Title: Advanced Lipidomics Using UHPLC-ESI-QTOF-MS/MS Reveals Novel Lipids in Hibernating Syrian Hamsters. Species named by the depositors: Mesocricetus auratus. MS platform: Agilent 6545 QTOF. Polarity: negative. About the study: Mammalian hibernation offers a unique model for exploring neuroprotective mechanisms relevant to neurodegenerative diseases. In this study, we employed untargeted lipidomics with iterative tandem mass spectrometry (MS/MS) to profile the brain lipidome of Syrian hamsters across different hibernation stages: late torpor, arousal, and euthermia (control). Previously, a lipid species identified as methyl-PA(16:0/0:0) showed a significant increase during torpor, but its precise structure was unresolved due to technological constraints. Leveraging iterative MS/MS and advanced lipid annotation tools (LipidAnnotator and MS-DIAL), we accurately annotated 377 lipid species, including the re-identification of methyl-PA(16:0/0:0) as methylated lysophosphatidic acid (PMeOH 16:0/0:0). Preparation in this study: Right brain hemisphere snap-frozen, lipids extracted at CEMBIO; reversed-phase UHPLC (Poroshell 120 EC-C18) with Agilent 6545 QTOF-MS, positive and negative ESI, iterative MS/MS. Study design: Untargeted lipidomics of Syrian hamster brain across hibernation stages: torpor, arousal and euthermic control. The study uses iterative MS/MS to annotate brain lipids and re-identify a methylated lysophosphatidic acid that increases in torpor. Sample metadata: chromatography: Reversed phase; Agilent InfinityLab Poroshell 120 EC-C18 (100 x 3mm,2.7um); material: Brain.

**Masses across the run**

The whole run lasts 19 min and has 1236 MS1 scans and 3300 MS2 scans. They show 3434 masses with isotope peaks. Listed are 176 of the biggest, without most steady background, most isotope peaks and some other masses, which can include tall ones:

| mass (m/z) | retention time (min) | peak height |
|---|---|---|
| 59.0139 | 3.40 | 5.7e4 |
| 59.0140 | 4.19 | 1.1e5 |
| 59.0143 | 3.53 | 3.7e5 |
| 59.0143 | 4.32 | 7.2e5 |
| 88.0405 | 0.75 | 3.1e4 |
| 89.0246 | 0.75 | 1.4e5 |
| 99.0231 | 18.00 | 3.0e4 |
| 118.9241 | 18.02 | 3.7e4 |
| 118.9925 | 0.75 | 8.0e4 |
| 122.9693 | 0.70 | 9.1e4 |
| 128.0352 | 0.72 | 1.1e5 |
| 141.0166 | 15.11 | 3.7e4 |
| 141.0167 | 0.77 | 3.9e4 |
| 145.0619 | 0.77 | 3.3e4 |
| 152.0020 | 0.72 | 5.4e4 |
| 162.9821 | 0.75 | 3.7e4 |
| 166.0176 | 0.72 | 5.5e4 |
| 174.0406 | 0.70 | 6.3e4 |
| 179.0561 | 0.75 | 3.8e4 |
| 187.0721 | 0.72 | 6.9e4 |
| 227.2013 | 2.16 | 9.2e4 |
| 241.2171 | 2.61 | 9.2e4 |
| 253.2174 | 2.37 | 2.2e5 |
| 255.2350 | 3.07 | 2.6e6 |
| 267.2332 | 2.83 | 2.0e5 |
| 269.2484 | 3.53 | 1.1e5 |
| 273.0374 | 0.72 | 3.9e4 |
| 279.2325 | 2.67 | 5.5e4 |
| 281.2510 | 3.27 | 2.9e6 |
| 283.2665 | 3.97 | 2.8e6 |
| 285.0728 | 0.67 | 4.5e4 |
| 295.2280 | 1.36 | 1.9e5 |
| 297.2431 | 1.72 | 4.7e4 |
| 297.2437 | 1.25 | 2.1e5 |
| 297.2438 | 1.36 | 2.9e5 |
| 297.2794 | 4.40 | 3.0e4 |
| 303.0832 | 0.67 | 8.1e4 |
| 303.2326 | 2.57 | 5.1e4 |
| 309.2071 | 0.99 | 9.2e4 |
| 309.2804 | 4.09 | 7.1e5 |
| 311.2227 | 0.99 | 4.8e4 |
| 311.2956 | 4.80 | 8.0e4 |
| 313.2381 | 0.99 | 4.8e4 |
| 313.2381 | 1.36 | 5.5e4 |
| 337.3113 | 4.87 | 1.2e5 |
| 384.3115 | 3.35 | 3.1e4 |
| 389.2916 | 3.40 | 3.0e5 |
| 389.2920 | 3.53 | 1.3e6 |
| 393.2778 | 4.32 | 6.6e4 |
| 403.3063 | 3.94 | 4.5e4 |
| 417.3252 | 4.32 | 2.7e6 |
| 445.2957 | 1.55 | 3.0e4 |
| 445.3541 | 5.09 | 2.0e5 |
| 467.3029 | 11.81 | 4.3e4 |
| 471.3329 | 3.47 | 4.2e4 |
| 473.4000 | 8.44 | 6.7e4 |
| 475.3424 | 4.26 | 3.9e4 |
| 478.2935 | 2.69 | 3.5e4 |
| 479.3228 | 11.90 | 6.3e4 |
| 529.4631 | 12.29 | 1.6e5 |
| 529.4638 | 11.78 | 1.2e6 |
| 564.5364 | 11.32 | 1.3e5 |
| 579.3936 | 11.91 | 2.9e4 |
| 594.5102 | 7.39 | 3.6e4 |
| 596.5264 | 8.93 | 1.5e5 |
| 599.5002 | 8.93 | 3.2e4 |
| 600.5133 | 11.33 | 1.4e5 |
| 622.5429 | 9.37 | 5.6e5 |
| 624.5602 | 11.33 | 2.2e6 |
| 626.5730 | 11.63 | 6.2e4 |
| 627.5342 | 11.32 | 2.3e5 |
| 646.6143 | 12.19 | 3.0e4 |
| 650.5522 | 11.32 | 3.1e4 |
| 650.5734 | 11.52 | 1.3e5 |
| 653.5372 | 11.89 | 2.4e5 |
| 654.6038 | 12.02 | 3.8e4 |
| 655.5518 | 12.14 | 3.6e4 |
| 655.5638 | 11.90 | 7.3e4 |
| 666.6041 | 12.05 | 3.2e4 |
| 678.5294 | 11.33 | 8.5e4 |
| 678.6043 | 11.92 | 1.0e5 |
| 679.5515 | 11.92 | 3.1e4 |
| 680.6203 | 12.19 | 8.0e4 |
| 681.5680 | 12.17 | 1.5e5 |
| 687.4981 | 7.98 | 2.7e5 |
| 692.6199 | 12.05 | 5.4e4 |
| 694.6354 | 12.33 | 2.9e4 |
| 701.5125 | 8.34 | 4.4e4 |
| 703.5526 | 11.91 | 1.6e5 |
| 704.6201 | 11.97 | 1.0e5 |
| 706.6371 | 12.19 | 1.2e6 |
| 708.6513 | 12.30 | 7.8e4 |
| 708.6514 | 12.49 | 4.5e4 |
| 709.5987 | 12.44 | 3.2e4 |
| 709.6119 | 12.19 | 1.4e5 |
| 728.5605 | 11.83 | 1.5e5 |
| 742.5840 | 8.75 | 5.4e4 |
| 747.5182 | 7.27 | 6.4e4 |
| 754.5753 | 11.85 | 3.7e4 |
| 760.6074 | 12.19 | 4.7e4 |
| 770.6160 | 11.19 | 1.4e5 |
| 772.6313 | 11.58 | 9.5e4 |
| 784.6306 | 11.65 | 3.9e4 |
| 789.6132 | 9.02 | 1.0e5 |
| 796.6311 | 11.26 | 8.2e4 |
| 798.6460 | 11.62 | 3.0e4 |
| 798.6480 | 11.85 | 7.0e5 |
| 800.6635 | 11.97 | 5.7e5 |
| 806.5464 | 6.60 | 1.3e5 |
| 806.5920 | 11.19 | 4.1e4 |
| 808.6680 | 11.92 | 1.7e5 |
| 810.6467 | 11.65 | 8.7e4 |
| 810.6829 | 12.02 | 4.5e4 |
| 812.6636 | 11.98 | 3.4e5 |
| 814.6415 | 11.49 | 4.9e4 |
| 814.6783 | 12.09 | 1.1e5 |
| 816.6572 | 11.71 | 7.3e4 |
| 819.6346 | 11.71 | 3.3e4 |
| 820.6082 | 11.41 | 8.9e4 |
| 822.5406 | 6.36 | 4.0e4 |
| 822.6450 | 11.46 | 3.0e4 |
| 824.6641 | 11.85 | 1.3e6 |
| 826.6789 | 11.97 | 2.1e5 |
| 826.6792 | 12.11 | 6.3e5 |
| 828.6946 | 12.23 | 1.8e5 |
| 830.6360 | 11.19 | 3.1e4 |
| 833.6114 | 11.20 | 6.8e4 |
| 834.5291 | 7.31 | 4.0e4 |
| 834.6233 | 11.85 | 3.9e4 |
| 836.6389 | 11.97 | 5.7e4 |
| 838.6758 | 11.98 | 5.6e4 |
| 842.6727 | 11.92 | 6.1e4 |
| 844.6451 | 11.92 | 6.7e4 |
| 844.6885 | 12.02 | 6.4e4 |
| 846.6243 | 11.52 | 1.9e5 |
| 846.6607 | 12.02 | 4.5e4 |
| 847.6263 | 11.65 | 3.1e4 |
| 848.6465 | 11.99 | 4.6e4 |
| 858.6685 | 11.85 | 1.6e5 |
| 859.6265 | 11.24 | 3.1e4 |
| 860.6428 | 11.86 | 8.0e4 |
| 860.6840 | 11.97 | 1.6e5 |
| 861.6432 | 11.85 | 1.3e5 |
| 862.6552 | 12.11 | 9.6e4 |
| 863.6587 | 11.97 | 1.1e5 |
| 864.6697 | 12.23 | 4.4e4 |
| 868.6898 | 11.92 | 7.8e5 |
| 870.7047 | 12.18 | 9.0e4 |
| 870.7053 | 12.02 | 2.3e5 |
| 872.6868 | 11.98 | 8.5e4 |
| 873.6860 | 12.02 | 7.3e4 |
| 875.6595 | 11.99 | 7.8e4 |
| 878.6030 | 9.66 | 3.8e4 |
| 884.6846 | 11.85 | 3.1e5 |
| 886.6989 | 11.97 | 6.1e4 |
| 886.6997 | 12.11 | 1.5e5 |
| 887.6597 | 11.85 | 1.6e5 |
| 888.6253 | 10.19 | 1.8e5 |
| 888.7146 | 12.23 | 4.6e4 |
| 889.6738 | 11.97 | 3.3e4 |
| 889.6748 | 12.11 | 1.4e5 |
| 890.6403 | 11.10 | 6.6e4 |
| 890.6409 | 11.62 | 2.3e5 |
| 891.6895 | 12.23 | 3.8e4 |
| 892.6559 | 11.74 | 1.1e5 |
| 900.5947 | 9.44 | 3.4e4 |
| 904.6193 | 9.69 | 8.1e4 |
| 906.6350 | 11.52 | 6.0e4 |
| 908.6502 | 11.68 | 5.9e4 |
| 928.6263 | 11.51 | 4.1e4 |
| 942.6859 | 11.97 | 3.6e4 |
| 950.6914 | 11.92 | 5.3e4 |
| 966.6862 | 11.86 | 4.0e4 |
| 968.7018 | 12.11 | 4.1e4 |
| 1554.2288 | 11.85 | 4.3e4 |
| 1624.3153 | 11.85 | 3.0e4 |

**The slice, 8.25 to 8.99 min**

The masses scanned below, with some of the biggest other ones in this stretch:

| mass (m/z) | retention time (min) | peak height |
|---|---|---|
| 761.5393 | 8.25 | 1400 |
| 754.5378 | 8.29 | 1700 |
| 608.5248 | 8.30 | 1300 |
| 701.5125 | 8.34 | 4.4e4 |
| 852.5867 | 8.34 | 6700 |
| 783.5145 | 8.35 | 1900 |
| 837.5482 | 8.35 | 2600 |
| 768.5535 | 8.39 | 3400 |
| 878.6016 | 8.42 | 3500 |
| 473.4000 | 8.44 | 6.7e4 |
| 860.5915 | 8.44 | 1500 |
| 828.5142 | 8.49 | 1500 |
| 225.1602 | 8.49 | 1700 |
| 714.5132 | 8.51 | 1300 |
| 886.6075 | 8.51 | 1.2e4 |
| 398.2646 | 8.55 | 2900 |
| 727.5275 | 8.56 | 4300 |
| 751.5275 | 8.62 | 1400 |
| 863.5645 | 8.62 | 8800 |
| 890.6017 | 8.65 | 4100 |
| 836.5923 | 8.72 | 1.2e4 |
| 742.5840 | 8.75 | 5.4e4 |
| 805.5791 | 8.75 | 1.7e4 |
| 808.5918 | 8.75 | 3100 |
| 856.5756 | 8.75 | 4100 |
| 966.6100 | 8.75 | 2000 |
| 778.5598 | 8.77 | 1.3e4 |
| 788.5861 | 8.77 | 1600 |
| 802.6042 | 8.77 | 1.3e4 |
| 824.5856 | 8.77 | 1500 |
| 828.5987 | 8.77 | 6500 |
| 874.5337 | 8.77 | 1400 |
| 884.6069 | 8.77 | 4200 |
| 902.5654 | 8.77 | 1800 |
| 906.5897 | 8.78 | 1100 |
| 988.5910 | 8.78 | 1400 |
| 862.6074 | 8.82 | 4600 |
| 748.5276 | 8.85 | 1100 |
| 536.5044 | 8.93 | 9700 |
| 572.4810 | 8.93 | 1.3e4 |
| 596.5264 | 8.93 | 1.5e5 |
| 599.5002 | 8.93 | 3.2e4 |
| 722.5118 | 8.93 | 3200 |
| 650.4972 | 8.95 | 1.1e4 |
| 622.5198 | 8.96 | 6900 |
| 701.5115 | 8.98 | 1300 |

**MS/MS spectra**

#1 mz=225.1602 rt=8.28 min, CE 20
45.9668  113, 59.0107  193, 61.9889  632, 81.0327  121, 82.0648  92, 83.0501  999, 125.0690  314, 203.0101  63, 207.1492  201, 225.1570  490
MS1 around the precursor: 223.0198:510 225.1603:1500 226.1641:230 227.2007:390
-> Tentative composition C12H21N2O2-.

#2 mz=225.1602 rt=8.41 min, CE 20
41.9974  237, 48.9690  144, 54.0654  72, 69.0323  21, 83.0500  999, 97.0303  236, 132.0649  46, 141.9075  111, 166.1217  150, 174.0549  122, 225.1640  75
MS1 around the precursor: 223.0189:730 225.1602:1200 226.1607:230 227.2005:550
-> Tentative composition C12H21N2O2-.
Peak formulas, by exact mass:
- 41.9974 CNO-
- 83.0500 C5H7O-
Candidates for C12H22N2O2 [M-H]-, with the chance of each:
- 1,8-diazacyclotetradeca-7,14-diene-7,14-diol, OC1=NCCCCCC(O)=NCCCCC1 (0.20)
- other (0.80)

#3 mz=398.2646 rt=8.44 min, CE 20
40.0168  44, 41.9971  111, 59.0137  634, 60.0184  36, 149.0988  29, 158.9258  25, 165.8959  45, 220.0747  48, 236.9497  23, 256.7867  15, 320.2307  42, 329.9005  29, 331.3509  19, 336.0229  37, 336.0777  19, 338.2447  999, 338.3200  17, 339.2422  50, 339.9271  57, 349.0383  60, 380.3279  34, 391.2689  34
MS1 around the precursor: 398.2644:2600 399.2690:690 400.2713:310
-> Tentative composition C20H36N3O5-. This scan alone may not settle the call.
Peak formulas, by exact mass:
- 59.0137 C2H3O2-
- 338.2447 C18H32N3O3- (C2H4O2 lost)

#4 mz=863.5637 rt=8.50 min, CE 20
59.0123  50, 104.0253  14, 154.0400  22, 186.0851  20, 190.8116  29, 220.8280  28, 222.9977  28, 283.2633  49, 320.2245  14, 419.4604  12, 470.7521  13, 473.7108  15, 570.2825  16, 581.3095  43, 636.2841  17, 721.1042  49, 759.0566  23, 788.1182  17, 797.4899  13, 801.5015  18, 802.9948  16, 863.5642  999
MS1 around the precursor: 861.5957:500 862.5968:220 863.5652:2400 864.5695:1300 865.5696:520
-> Tentative composition C45H84O13P-.

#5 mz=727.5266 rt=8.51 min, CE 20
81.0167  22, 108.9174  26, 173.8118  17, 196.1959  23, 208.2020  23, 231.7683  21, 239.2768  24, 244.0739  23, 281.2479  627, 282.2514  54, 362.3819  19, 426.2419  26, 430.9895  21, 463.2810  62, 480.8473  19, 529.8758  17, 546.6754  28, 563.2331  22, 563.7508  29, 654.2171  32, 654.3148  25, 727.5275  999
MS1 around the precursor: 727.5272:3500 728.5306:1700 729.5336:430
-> [M-H]- of C41H77O8P; a weak lead is CCCCCCCCC=CCCCCCCCC(=O)OCC(COP(=O)(O)OCC)OC(=O)CCCCCCCC=CCCCCCCCC or something close to it. Likely class: Glycerophospholipids.
Peak formulas, by exact mass:
- 281.2479 C18H33O2-
- 463.2810 C23H44O7P-
- 727.5275 C41H76O8P- (precursor)
Candidates for C41H77O8P [M-H]-, with the chance of each:
- CCCCCCCCC=CCCCCCCCC(=O)OCC(COP(=O)(O)OCC)OC(=O)CCCCCCCC=CCCCCCCCC (0.21)
- CCCCCCCCC=CCCCCCCCC(=O)OCC(COP(=O)(O)OC)OC(=O)CCCCCCCC=CCCCCCCCCC (0.05)
- other (0.74)

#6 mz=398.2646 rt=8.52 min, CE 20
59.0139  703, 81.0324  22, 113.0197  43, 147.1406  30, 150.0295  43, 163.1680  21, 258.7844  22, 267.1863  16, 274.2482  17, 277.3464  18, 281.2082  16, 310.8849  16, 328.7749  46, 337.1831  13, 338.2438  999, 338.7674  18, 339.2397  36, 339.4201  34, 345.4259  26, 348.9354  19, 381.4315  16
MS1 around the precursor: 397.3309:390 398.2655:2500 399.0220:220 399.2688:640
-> Tentative composition C20H36N3O5-.
Peak formulas, by exact mass:
- 59.0139 C2H3O2-
- 338.2438 C18H32N3O3- (C2H4O2 lost)

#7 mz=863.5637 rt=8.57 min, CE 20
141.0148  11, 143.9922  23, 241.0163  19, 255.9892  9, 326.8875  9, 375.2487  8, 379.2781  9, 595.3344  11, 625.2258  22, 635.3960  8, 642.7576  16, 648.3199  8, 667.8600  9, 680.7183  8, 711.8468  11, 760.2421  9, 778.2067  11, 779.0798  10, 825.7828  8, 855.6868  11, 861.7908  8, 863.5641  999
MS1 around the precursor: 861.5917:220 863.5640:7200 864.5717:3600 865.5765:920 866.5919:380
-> Tentative composition C45H84O13P-.

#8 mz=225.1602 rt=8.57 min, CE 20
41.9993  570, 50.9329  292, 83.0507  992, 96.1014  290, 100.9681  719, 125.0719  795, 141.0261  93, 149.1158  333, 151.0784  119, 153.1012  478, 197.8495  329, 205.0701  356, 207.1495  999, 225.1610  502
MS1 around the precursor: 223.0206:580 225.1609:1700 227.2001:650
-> Ion formula C12H21N2O2-; adduct and structure open.
Peak formulas, by exact mass:
- 41.9993 CNO-
- 83.0507 C5H7O-
- 125.0719 C6H9N2O-
- 207.1495 C12H19N2O- (H2O lost)
- 225.1610 C12H21N2O2- (precursor)
Candidates for C12H22N2O2 [M-H]-, with the chance of each:
- 1,8-diazacyclotetradeca-7,14-diene-7,14-diol, OC1=NCCCCCC(O)=NCCCCC1 (0.12)
- other (0.88)

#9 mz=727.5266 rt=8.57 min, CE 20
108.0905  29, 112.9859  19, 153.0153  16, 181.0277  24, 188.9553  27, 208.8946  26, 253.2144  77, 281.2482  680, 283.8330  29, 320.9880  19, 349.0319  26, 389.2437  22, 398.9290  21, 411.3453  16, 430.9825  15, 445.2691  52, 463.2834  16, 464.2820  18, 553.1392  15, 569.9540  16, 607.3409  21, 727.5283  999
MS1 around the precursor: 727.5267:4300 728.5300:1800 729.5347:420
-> [M-H]- of C41H77O8P; a weak lead is CCCCCCCCC=CCCCCCCCC(=O)OCC(COP(=O)(O)OCC)OC(=O)CCCCCCCC=CCCCCCCCC or something close to it. Likely class: Glycerophospholipids.
Peak formulas, by exact mass:
- 281.2482 C18H33O2-
- 727.5283 C41H76O8P- (precursor)
Candidates for C41H77O8P [M-H]-, with the chance of each:
- CCCCCCCCC=CCCCCCCCC(=O)OCC(COP(=O)(O)OCC)OC(=O)CCCCCCCC=CCCCCCCCC (0.31)
- CCCCCCCCC=CCCCCCCCC(=O)OCC(COP(=O)(O)OC)OC(=O)CCCCCCCC=CCCCCCCCCC (0.05)
- other (0.64)

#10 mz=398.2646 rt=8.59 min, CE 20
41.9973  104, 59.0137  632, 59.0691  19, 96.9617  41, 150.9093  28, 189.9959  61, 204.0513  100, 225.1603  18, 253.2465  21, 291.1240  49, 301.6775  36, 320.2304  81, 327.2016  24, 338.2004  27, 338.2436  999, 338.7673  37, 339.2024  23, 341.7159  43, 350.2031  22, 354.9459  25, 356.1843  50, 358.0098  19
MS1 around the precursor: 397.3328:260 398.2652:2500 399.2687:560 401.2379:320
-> Tentative composition C20H36N3O5-. This scan alone may not settle the call.
Peak formulas, by exact mass:
- 59.0137 C2H3O2-
- 338.2436 C18H32N3O3- (C2H4O2 lost)

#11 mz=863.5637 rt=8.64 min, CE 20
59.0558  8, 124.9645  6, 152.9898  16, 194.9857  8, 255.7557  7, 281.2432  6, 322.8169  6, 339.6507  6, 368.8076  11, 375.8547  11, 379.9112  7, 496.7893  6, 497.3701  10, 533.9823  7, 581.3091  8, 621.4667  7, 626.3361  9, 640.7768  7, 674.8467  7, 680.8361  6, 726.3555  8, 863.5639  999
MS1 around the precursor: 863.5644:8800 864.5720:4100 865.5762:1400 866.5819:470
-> Likely formula C45H85O13P ([M-H]-, ion C45H84O13P-).

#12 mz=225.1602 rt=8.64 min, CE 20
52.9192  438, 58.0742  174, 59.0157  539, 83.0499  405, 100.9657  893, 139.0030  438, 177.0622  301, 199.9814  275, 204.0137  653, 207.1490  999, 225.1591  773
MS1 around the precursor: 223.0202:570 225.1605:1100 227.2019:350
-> Ion formula C12H21N2O2-; adduct and structure open. Much of the strong signal is not assigned to this ion.

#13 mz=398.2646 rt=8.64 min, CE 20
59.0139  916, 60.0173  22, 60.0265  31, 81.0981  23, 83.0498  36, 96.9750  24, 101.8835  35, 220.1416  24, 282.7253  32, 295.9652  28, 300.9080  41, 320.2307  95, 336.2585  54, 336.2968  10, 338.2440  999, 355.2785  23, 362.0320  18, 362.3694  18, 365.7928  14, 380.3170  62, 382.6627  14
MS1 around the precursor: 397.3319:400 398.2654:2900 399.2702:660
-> Tentative composition C20H36N3O5-.
Peak formulas, by exact mass:
- 59.0139 C2H3O2-
- 338.2440 C18H32N3O3- (C2H4O2 lost)

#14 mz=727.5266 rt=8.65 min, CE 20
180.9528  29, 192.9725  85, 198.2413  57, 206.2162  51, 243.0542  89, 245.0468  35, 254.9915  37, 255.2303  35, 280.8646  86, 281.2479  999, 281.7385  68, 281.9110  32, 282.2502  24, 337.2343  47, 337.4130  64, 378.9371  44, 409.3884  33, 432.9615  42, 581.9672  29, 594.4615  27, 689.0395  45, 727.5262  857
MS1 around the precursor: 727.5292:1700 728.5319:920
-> Tentative composition C41H76O8P-. Likely class: Glycerophospholipids.
Peak formulas, by exact mass:
- 281.2479 C18H33O2-
- 727.5262 C41H76O8P- (precursor)

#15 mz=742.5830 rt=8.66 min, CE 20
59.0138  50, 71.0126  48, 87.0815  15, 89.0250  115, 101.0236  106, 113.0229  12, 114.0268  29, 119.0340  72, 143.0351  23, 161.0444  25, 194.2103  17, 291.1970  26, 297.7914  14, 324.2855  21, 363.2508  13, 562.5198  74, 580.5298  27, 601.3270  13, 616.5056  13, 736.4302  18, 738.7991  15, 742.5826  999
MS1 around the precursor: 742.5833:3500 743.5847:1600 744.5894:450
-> Ion formula C42H80NO9-; adduct and structure open. Likely class: Sphingolipids.
Peak formulas, by exact mass:
- 59.0138 C2H3O2-
- 87.0815 C5H11O-
- 89.0250 C3H5O3-
- 101.0236 C4H5O3-
- 119.0340 C4H7O4-
- 143.0351 C6H7O4-
- 161.0444 C6H9O5-
- 291.1970 C18H27O3-
- 562.5198 C36H68NO3-
- 580.5298 C36H70NO4-
- 616.5056 C39H68O5-•
- 742.5826 C42H80NO9- (precursor)

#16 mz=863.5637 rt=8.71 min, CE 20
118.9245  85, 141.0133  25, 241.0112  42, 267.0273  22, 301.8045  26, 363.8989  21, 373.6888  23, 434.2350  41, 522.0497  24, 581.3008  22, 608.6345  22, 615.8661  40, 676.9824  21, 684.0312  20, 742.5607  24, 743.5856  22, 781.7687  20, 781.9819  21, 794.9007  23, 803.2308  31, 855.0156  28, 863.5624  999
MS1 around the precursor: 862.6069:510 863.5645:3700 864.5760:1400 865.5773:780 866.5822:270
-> Tentative composition C45H84O13P-.

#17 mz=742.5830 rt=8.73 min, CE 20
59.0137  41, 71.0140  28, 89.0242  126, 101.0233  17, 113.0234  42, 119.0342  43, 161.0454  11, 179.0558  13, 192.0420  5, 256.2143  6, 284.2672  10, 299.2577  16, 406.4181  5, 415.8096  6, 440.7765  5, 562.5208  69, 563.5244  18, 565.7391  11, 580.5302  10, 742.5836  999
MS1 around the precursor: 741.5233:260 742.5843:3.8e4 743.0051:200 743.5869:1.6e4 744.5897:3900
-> Likely the lipid HexCer 36:1;O3 (C42H81NO9, [M-H]-).
Peak formulas, by exact mass:
- 59.0137 C2H3O2-
- 71.0140 C3H3O2-
- 89.0242 C3H5O3-
- 101.0233 C4H5O3-
- 113.0234 C5H5O3-
- 119.0342 C4H7O4-
- 161.0454 C6H9O5-
- 179.0558 C6H11O6-
- 299.2577 C18H35O3-
- 562.5208 C36H68NO3-
- 580.5302 C36H70NO4-
- 742.5836 C42H80NO9- (precursor)

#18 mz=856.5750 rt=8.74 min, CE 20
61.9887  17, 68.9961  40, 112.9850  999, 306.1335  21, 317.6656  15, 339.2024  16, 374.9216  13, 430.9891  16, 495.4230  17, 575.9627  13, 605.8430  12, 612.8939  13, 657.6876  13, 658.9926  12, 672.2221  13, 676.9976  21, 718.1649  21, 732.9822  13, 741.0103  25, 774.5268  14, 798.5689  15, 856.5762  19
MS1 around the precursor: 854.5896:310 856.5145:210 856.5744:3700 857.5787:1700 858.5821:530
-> Comes out with scan 17, and the two masses fit one molecule, C42H81NO9, as [M-H]- there and [M+CF3COO]- here. Likely the lipid HexCer 36:1;O3 (C42H81NO9, [M+CF3COO]-). Another ion of the same compound would help confirm this.
Peak formulas, by exact mass:
- 112.9850 C2F3O2-
- 856.5762 C44H81F3NO11- (precursor)

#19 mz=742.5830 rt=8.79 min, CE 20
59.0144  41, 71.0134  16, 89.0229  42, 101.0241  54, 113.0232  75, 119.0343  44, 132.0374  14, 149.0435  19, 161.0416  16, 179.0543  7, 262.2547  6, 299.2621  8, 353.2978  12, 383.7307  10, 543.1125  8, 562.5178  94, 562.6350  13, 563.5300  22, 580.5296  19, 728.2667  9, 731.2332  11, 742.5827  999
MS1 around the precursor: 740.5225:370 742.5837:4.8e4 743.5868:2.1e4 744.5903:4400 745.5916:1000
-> Likely the lipid HexCer 36:1;O3 (C42H81NO9, [M-H]-). This scan alone may not settle the call.
Peak formulas, by exact mass:
- 59.0144 C2H3O2-
- 71.0134 C3H3O2-
- 101.0241 C4H5O3-
- 113.0232 C5H5O3-
- 119.0343 C4H7O4-
- 562.5178 C36H68NO3-
- 580.5296 C36H70NO4-
- 742.5827 C42H80NO9- (precursor)

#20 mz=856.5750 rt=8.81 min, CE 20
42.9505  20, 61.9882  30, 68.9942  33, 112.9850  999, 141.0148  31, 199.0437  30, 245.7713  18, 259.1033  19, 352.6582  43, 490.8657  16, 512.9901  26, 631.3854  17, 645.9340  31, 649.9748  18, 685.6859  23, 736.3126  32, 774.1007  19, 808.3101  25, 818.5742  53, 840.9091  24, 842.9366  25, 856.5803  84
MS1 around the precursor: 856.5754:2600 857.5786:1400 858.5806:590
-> Appears at about the same time as scan 17, and the two masses fit one molecule, C42H81NO9, as [M-H]- there and [M+CF3COO]- here. Likely the lipid HexCer 36:1;O3 (C42H81NO9, [M+CF3COO]-). Another ion of the same compound would help confirm this.
Peak formulas, by exact mass:
- 112.9850 C2F3O2-
- 856.5803 C44H81F3NO11- (precursor)

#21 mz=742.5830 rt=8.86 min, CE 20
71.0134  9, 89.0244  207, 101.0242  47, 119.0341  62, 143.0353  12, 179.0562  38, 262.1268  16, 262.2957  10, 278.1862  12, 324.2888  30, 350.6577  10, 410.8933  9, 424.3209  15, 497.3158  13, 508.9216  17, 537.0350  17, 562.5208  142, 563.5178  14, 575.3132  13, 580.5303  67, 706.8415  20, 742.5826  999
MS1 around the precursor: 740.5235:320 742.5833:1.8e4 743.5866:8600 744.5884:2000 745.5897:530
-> Likely the lipid HexCer 36:1;O3 (C42H81NO9, [M-H]-).
Peak formulas, by exact mass:
- 71.0134 C3H3O2-
- 89.0244 C3H5O3-
- 101.0242 C4H5O3-
- 119.0341 C4H7O4-
- 143.0353 C6H7O4-
- 179.0562 C6H11O6-
- 324.2888 C20H38NO2-
- 562.5208 C36H68NO3-
- 563.5178 C40H67O-
- 580.5303 C36H70NO4-
- 742.5826 C42H80NO9- (precursor)

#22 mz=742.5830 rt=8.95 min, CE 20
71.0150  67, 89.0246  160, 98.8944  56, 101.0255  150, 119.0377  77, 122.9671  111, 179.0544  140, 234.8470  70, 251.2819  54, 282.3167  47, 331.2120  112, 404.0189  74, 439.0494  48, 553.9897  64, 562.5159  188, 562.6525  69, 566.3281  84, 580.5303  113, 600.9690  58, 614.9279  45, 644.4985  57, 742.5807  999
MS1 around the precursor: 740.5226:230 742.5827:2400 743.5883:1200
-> Tentative composition C42H80NO9-.

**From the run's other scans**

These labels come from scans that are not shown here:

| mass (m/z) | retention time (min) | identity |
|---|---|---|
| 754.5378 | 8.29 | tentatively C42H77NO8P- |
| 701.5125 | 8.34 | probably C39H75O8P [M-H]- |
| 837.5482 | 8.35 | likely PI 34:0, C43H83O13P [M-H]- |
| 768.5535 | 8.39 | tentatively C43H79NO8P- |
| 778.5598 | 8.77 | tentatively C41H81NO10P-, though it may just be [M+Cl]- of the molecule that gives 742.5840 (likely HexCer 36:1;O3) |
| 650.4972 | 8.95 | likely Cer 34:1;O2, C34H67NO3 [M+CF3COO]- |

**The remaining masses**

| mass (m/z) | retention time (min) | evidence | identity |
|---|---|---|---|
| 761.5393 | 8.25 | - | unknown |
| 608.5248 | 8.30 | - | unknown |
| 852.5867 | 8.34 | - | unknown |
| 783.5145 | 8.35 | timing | probably [M-H+CH3COONa]- of the molecule that gives 701.5125 (C39H75O8P) |
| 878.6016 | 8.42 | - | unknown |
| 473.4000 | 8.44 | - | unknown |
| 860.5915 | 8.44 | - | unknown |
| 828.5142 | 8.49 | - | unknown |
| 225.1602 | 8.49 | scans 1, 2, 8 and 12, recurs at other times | tentatively C12H21N2O2- (perhaps background, or a peak's tail) |
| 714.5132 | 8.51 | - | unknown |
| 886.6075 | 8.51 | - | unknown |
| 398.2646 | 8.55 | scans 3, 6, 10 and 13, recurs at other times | tentatively C20H36N3O5- (perhaps background, or a peak's tail) |
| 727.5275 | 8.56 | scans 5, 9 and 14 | tentatively CCCCCCCCC=CCCCCCCCC(=O)OCC(COP(=O)(O)OCC)OC(=O)CCCCCCCC=CCCCCCCCC or an isomer, C41H77O8P [M-H]- |
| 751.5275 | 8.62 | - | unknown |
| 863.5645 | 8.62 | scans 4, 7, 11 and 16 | probably C45H85O13P [M-H]- |
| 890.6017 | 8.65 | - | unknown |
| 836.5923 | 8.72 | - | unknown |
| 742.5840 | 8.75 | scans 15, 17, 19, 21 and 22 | likely HexCer 36:1;O3, C42H81NO9 [M-H]- |
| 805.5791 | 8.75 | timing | probably [M+NO3]- of the molecule that gives 742.5840 (likely HexCer 36:1;O3) |
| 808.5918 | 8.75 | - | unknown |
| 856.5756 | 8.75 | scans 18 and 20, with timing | probably [M+CF3COO]- of the molecule that gives 742.5840 (likely HexCer 36:1;O3) |
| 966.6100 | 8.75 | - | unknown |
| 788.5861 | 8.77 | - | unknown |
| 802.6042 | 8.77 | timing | probably [M+CH3COO]- of the molecule that gives 742.5840 (likely HexCer 36:1;O3) |
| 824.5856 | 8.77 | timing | probably [M-H+CH3COONa]- of the molecule that gives 742.5840 (likely HexCer 36:1;O3) |
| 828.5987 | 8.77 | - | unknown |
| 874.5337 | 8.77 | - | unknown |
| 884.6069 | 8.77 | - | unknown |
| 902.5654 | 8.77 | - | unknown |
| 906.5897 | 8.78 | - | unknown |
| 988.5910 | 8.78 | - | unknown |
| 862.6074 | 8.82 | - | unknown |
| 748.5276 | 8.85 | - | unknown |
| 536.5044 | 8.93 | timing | probably [M-H]- of the molecule that gives 650.4972 (likely Cer 34:1;O2) |
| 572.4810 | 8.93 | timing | probably [M+Cl]- of the molecule that gives 650.4972 (likely Cer 34:1;O2) |
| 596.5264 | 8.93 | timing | probably [M+CH3COO]- of the molecule that gives 650.4972 (likely Cer 34:1;O2) |
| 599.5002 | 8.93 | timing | probably [M+NO3]- of the molecule that gives 650.4972 (likely Cer 34:1;O2) |
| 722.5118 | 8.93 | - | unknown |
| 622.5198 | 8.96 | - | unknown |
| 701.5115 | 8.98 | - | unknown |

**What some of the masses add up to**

- At 8.34 min, 2 masses probably come from one molecule, C39H75O8P: 701.5125 [M-H]- and 783.5145 [M-H+CH3COONa]-.
- At 8.75 min, 5 masses probably come from one molecule, likely HexCer 36:1;O3 (C42H81NO9): 742.5840 [M-H]-, 802.6042 [M+CH3COO]-, 805.5791 [M+NO3]-, 824.5856 [M-H+CH3COONa]- and 856.5756 [M+CF3COO]-.
- At 8.95 min, 5 masses probably come from one molecule, likely Cer 34:1;O2 (C34H67NO3): 650.4972 [M+CF3COO]-, 536.5044 [M-H]-, 596.5264 [M+CH3COO]-, 572.4810 [M+Cl]- and 599.5002 [M+NO3]-.